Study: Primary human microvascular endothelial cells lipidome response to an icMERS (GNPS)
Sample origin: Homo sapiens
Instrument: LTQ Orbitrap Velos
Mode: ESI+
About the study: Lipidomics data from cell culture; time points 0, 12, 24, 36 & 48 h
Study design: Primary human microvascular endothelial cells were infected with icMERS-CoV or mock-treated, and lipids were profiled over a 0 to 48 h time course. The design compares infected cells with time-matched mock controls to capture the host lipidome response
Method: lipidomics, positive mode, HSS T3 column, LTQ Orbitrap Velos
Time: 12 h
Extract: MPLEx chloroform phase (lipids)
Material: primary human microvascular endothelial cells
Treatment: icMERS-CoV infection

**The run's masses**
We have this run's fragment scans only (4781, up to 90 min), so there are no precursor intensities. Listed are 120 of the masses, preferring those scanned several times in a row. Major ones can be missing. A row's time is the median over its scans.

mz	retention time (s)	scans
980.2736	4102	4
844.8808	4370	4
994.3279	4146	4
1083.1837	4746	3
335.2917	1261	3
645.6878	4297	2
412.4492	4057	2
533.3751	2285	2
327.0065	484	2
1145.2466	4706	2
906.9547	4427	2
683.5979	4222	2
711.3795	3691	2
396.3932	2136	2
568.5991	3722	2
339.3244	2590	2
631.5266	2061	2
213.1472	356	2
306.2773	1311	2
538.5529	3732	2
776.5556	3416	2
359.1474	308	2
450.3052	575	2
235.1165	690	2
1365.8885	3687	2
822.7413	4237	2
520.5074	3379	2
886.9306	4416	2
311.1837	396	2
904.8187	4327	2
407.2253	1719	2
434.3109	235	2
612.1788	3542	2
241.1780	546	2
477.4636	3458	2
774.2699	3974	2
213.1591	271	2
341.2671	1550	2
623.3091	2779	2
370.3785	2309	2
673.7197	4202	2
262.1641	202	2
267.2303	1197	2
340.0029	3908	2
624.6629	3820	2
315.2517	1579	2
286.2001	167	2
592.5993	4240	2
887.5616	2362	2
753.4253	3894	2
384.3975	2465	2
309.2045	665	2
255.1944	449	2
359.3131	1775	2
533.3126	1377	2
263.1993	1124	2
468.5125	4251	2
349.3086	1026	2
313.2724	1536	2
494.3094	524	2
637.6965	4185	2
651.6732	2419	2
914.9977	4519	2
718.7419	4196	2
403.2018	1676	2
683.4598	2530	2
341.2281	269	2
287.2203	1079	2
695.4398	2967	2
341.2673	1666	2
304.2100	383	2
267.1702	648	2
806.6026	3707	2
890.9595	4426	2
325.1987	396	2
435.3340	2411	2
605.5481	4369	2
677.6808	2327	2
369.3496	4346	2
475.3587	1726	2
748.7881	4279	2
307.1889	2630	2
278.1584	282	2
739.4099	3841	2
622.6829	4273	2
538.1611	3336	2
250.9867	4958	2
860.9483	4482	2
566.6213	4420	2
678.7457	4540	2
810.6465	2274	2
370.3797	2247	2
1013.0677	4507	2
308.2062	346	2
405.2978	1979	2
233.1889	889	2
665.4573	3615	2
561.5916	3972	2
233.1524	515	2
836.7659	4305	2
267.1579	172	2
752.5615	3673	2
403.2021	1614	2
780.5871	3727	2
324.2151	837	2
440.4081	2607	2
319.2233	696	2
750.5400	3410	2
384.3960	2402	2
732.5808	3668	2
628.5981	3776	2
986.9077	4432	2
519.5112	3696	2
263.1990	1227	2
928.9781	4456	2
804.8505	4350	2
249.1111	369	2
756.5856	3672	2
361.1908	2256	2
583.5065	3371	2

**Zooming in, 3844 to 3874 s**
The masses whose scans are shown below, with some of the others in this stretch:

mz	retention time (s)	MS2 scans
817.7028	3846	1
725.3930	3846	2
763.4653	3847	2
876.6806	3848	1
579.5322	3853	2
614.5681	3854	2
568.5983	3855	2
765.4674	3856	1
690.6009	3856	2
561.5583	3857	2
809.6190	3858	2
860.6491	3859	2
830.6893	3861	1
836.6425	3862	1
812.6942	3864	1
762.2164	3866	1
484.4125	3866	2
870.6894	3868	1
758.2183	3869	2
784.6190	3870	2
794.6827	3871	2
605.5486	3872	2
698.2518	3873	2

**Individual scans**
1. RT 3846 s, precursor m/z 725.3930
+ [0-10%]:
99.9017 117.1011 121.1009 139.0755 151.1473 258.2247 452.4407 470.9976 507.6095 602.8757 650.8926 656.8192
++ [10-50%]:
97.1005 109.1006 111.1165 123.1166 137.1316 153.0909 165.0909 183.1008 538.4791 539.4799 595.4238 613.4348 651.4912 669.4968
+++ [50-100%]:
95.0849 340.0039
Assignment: By mass alone: 151.1473 C11H19+, 139.0755 C8H11O2+, 137.1316 C10H17+, 123.1166 C9H15+, 121.1009 C9H13+, 117.1011 C5H13N2O+, 111.1165 C8H15+, 109.1006 C8H13+, 97.1005 C7H13+, 95.0849 C7H11+. Formula: undetermined. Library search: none.

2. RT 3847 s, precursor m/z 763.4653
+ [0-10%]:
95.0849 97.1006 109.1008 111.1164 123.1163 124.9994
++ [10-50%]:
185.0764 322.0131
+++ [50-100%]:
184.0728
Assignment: By mass alone: 109.1008 C8H13+, 95.0849 C7H11+. Formula: undetermined. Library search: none.

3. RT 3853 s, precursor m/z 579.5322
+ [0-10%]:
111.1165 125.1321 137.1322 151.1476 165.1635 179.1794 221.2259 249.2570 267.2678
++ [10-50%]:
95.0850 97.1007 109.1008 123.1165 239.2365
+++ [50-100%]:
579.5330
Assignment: The ion is C37H71O4+. Class: Glycerolipids.
Annotated peaks: 95.0850 C7H11+; 97.1007 C7H13+; 109.1008 C8H13+; 111.1165 C8H15+; 123.1165 C9H15+; 125.1321 C9H17+; 137.1322 C10H17+; 151.1476 C11H19+; 165.1635 C12H21+; 221.2259 C16H29+; 239.2365 C16H31O+; 249.2570 C18H33+; 267.2678 C18H35O+; 579.5330 C37H71O4+ (precursor)

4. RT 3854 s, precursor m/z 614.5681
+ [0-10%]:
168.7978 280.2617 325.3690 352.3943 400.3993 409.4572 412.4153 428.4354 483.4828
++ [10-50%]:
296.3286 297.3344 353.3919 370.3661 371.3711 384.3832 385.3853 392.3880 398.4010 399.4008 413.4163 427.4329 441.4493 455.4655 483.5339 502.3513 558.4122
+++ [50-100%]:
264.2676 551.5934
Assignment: Best ion formula, uncertain: C37H76NO5+. This scan alone may not settle the call.

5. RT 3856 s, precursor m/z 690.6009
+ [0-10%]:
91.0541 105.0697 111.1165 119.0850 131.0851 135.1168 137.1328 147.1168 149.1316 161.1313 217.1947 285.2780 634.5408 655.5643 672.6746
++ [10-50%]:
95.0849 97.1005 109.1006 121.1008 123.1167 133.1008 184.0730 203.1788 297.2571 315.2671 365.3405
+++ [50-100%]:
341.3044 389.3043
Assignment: Level 3: DG 18:0_22:4 | C43H76O5 | [M+NH4]+. Chain lengths come from the fragments; sn-positions and double-bond positions are open.
Annotated peaks: 91.0541 C7H7+; 95.0849 C7H11+; 97.1005 C7H13+; 105.0697 C8H9+; 109.1006 C8H13+; 111.1165 C8H15+; 119.0850 C9H11+; 121.1008 C9H13+; 123.1167 C9H15+; 131.0851 C10H11+; 133.1008 C10H13+; 135.1168 C10H15+; 137.1328 C10H17+; 147.1168 C11H15+; 149.1316 C11H17+; 161.1313 C12H17+; 203.1788 C15H23+; 217.1947 C16H25+; 285.2780 C18H37O2+; 297.2571 C22H33+; 315.2671 C22H35O+; 341.3044 C21H41O3+; 365.3405 C24H45O2+; 389.3043 C25H41O3+; 634.5408 C39H72NO5+ (loss of C4H8); 655.5643 C43H75O4+ (loss of H2O + NH3)

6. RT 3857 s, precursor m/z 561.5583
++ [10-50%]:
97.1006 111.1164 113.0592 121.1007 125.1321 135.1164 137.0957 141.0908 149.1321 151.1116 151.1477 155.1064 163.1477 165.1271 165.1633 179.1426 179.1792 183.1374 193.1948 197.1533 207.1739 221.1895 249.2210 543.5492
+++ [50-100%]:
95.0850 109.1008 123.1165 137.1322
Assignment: Best ion formula, uncertain: C38H73O2+.
Annotated peaks: 95.0850 C7H11+; 97.1006 C7H13+; 109.1008 C8H13+; 111.1164 C8H15+; 113.0592 C6H9O2+; 121.1007 C9H13+; 123.1165 C9H15+; 125.1321 C9H17+; 135.1164 C10H15+; 137.0957 C9H13O+; 137.1322 C10H17+; 141.0908 C8H13O2+; 149.1321 C11H17+; 151.1116 C10H15O+; 151.1477 C11H19+; 155.1064 C9H15O2+; 163.1477 C12H19+; 165.1271 C11H17O+; 165.1633 C12H21+; 179.1426 C12H19O+; 179.1792 C13H23+; 183.1374 C11H19O2+; 193.1948 C14H25+; 197.1533 C12H21O2+; 207.1739 C14H23O+; 221.1895 C15H25O+; 249.2210 C17H29O+; 543.5492 C38H71O+ (loss of H2O)

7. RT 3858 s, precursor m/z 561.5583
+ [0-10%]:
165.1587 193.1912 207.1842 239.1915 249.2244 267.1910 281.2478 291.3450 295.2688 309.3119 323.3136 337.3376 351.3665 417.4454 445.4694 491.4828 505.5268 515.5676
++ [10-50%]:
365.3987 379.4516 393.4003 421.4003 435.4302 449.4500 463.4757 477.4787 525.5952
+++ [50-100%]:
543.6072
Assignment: Best ion formula, uncertain: C38H73O2+. This scan alone may not settle the call. Much of the strong signal is not assigned to this ion.

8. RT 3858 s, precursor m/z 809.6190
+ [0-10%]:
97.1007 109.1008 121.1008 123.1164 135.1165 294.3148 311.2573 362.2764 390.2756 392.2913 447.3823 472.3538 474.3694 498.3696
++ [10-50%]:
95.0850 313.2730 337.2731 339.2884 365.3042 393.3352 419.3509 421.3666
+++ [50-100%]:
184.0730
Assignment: By mass alone: 121.1008 C9H13+, 109.1008 C8H13+, 95.0850 C7H11+. Formula: undetermined. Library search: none.

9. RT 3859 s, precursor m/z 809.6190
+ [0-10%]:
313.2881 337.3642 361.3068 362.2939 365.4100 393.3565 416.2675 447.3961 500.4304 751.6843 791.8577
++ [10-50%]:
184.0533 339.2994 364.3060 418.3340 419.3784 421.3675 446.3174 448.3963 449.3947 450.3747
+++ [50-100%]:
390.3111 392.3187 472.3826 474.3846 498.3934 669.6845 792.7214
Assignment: Best ion formula, uncertain: C47H87NO7P+. What was isolated is the M+1 isotope of that ion.

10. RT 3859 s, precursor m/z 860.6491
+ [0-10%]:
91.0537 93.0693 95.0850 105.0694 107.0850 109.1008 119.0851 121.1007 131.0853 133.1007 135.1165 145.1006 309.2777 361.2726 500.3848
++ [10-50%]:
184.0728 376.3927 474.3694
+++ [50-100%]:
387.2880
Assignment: The ion is C51H91NO7P+.
Annotated peaks: 91.0537 C7H7+; 93.0693 C7H9+; 95.0850 C7H11+; 105.0694 C8H9+; 107.0850 C8H11+; 119.0851 C9H11+; 121.1007 C9H13+; 131.0853 C10H11+; 133.1007 C10H13+; 184.0728 C5H15NO4P+; 309.2777 C20H37O2+; 361.2726 C23H37O3+; 376.3927 C26H50N+; 387.2880 C25H39O3+; 474.3694 C26H53NO4P+; 500.3848 C28H55NO4P+

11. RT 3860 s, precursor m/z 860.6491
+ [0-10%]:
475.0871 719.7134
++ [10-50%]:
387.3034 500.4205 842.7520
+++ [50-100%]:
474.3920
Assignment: The ion is C51H91NO7P+. This scan alone may not settle the call.
Annotated peaks: 387.3034 C29H39+; 474.3920 C30H52NO3+; 500.4205 C29H59NO3P+

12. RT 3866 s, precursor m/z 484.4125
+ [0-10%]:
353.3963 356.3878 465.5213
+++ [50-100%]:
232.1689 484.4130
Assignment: Level 4: C32H53NO2 | [M+H]+.
Annotated peaks: 232.1689 C15H22NO+; 484.4130 C32H54NO2+ (precursor)

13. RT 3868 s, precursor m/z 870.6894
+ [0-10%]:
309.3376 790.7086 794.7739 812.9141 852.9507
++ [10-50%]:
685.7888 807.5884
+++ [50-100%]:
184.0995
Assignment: Best ion formula, uncertain: C50H97NO8P+. This scan alone may not settle the call.

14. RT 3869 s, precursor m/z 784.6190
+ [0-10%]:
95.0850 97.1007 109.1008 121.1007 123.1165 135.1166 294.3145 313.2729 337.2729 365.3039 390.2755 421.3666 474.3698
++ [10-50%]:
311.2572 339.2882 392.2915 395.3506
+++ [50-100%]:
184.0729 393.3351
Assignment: The ion is C45H87NO7P+.
Annotated peaks: 95.0850 C7H11+; 97.1007 C7H13+; 109.1008 C8H13+; 121.1007 C9H13+; 135.1166 C10H15+; 184.0729 C5H15NO4P+; 294.3145 C20H40N+; 311.2572 C19H35O3+; 313.2729 C19H37O3+; 339.2882 C21H39O3+; 365.3039 C23H41O3+; 393.3351 C25H45O3+; 395.3506 C25H47O3+; 421.3666 C27H49O3+; 474.3698 C26H53NO4P+

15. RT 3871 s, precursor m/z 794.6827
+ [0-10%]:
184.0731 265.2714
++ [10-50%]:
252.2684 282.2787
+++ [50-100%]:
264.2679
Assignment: C48H92NO7+; most likely C48H93NO8 as [M+H-H2O]+. No structure assigned. Class: Sphingolipids.
Annotated peaks: 252.2684 C17H34N+; 264.2679 C18H34N+; 282.2787 C18H36NO+

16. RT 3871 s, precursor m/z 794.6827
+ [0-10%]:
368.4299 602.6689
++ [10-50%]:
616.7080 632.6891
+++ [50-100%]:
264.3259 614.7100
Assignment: The ion is C48H92NO7+. This scan alone may not settle the call. Much of the strong signal is not assigned to this ion.

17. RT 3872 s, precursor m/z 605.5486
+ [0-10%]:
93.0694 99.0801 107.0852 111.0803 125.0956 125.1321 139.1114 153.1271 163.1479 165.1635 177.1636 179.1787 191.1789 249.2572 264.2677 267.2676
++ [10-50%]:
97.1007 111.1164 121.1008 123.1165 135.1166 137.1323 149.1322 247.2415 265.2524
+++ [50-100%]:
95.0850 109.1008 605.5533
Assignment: The ion is C39H73O4+.
Annotated peaks: 93.0694 C7H9+; 95.0850 C7H11+; 97.1007 C7H13+; 107.0852 C8H11+; 109.1008 C8H13+; 111.0803 C7H11O+; 111.1164 C8H15+; 121.1008 C9H13+; 123.1165 C9H15+; 125.1321 C9H17+; 135.1166 C10H15+; 137.1323 C10H17+; 139.1114 C9H15O+; 149.1322 C11H17+; 163.1479 C12H19+; 165.1635 C12H21+; 177.1636 C13H21+; 179.1787 C13H23+; 191.1789 C14H23+; 247.2415 C18H31+; 249.2572 C18H33+; 265.2524 C18H33O+; 267.2676 C18H35O+; 605.5533 C39H73O4+ (precursor)

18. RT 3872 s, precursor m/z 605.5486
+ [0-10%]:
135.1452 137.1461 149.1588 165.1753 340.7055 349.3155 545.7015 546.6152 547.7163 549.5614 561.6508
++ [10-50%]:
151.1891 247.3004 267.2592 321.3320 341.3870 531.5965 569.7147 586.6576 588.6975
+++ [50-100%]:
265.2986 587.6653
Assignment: The ion is C39H73O4+. This scan alone may not settle the call.

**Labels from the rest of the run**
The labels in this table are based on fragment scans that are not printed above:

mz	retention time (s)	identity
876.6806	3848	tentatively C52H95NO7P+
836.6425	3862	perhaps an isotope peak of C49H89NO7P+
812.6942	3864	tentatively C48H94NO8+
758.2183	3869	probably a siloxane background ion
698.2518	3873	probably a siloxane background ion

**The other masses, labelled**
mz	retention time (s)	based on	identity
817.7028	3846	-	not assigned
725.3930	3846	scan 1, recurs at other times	not assigned (perhaps background, or a peak's tail)
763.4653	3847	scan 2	not assigned
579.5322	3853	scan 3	C37H71O4+
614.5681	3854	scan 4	tentatively C37H76NO5+
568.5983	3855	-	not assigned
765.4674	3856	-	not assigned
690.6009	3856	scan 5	DG 18:0_22:4, C43H76O5 [M+NH4]+
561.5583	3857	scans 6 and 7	tentatively C38H73O2+
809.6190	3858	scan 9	perhaps an isotope peak of C47H87NO7P+
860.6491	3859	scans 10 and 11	C51H91NO7P+
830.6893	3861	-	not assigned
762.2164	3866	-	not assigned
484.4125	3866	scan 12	probably C32H53NO2 [M+H]+
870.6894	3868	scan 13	tentatively C50H97NO8P+
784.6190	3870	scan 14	C45H87NO7P+
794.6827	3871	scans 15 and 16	probably C48H93NO8 [M+H-H2O]+
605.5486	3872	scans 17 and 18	C39H73O4+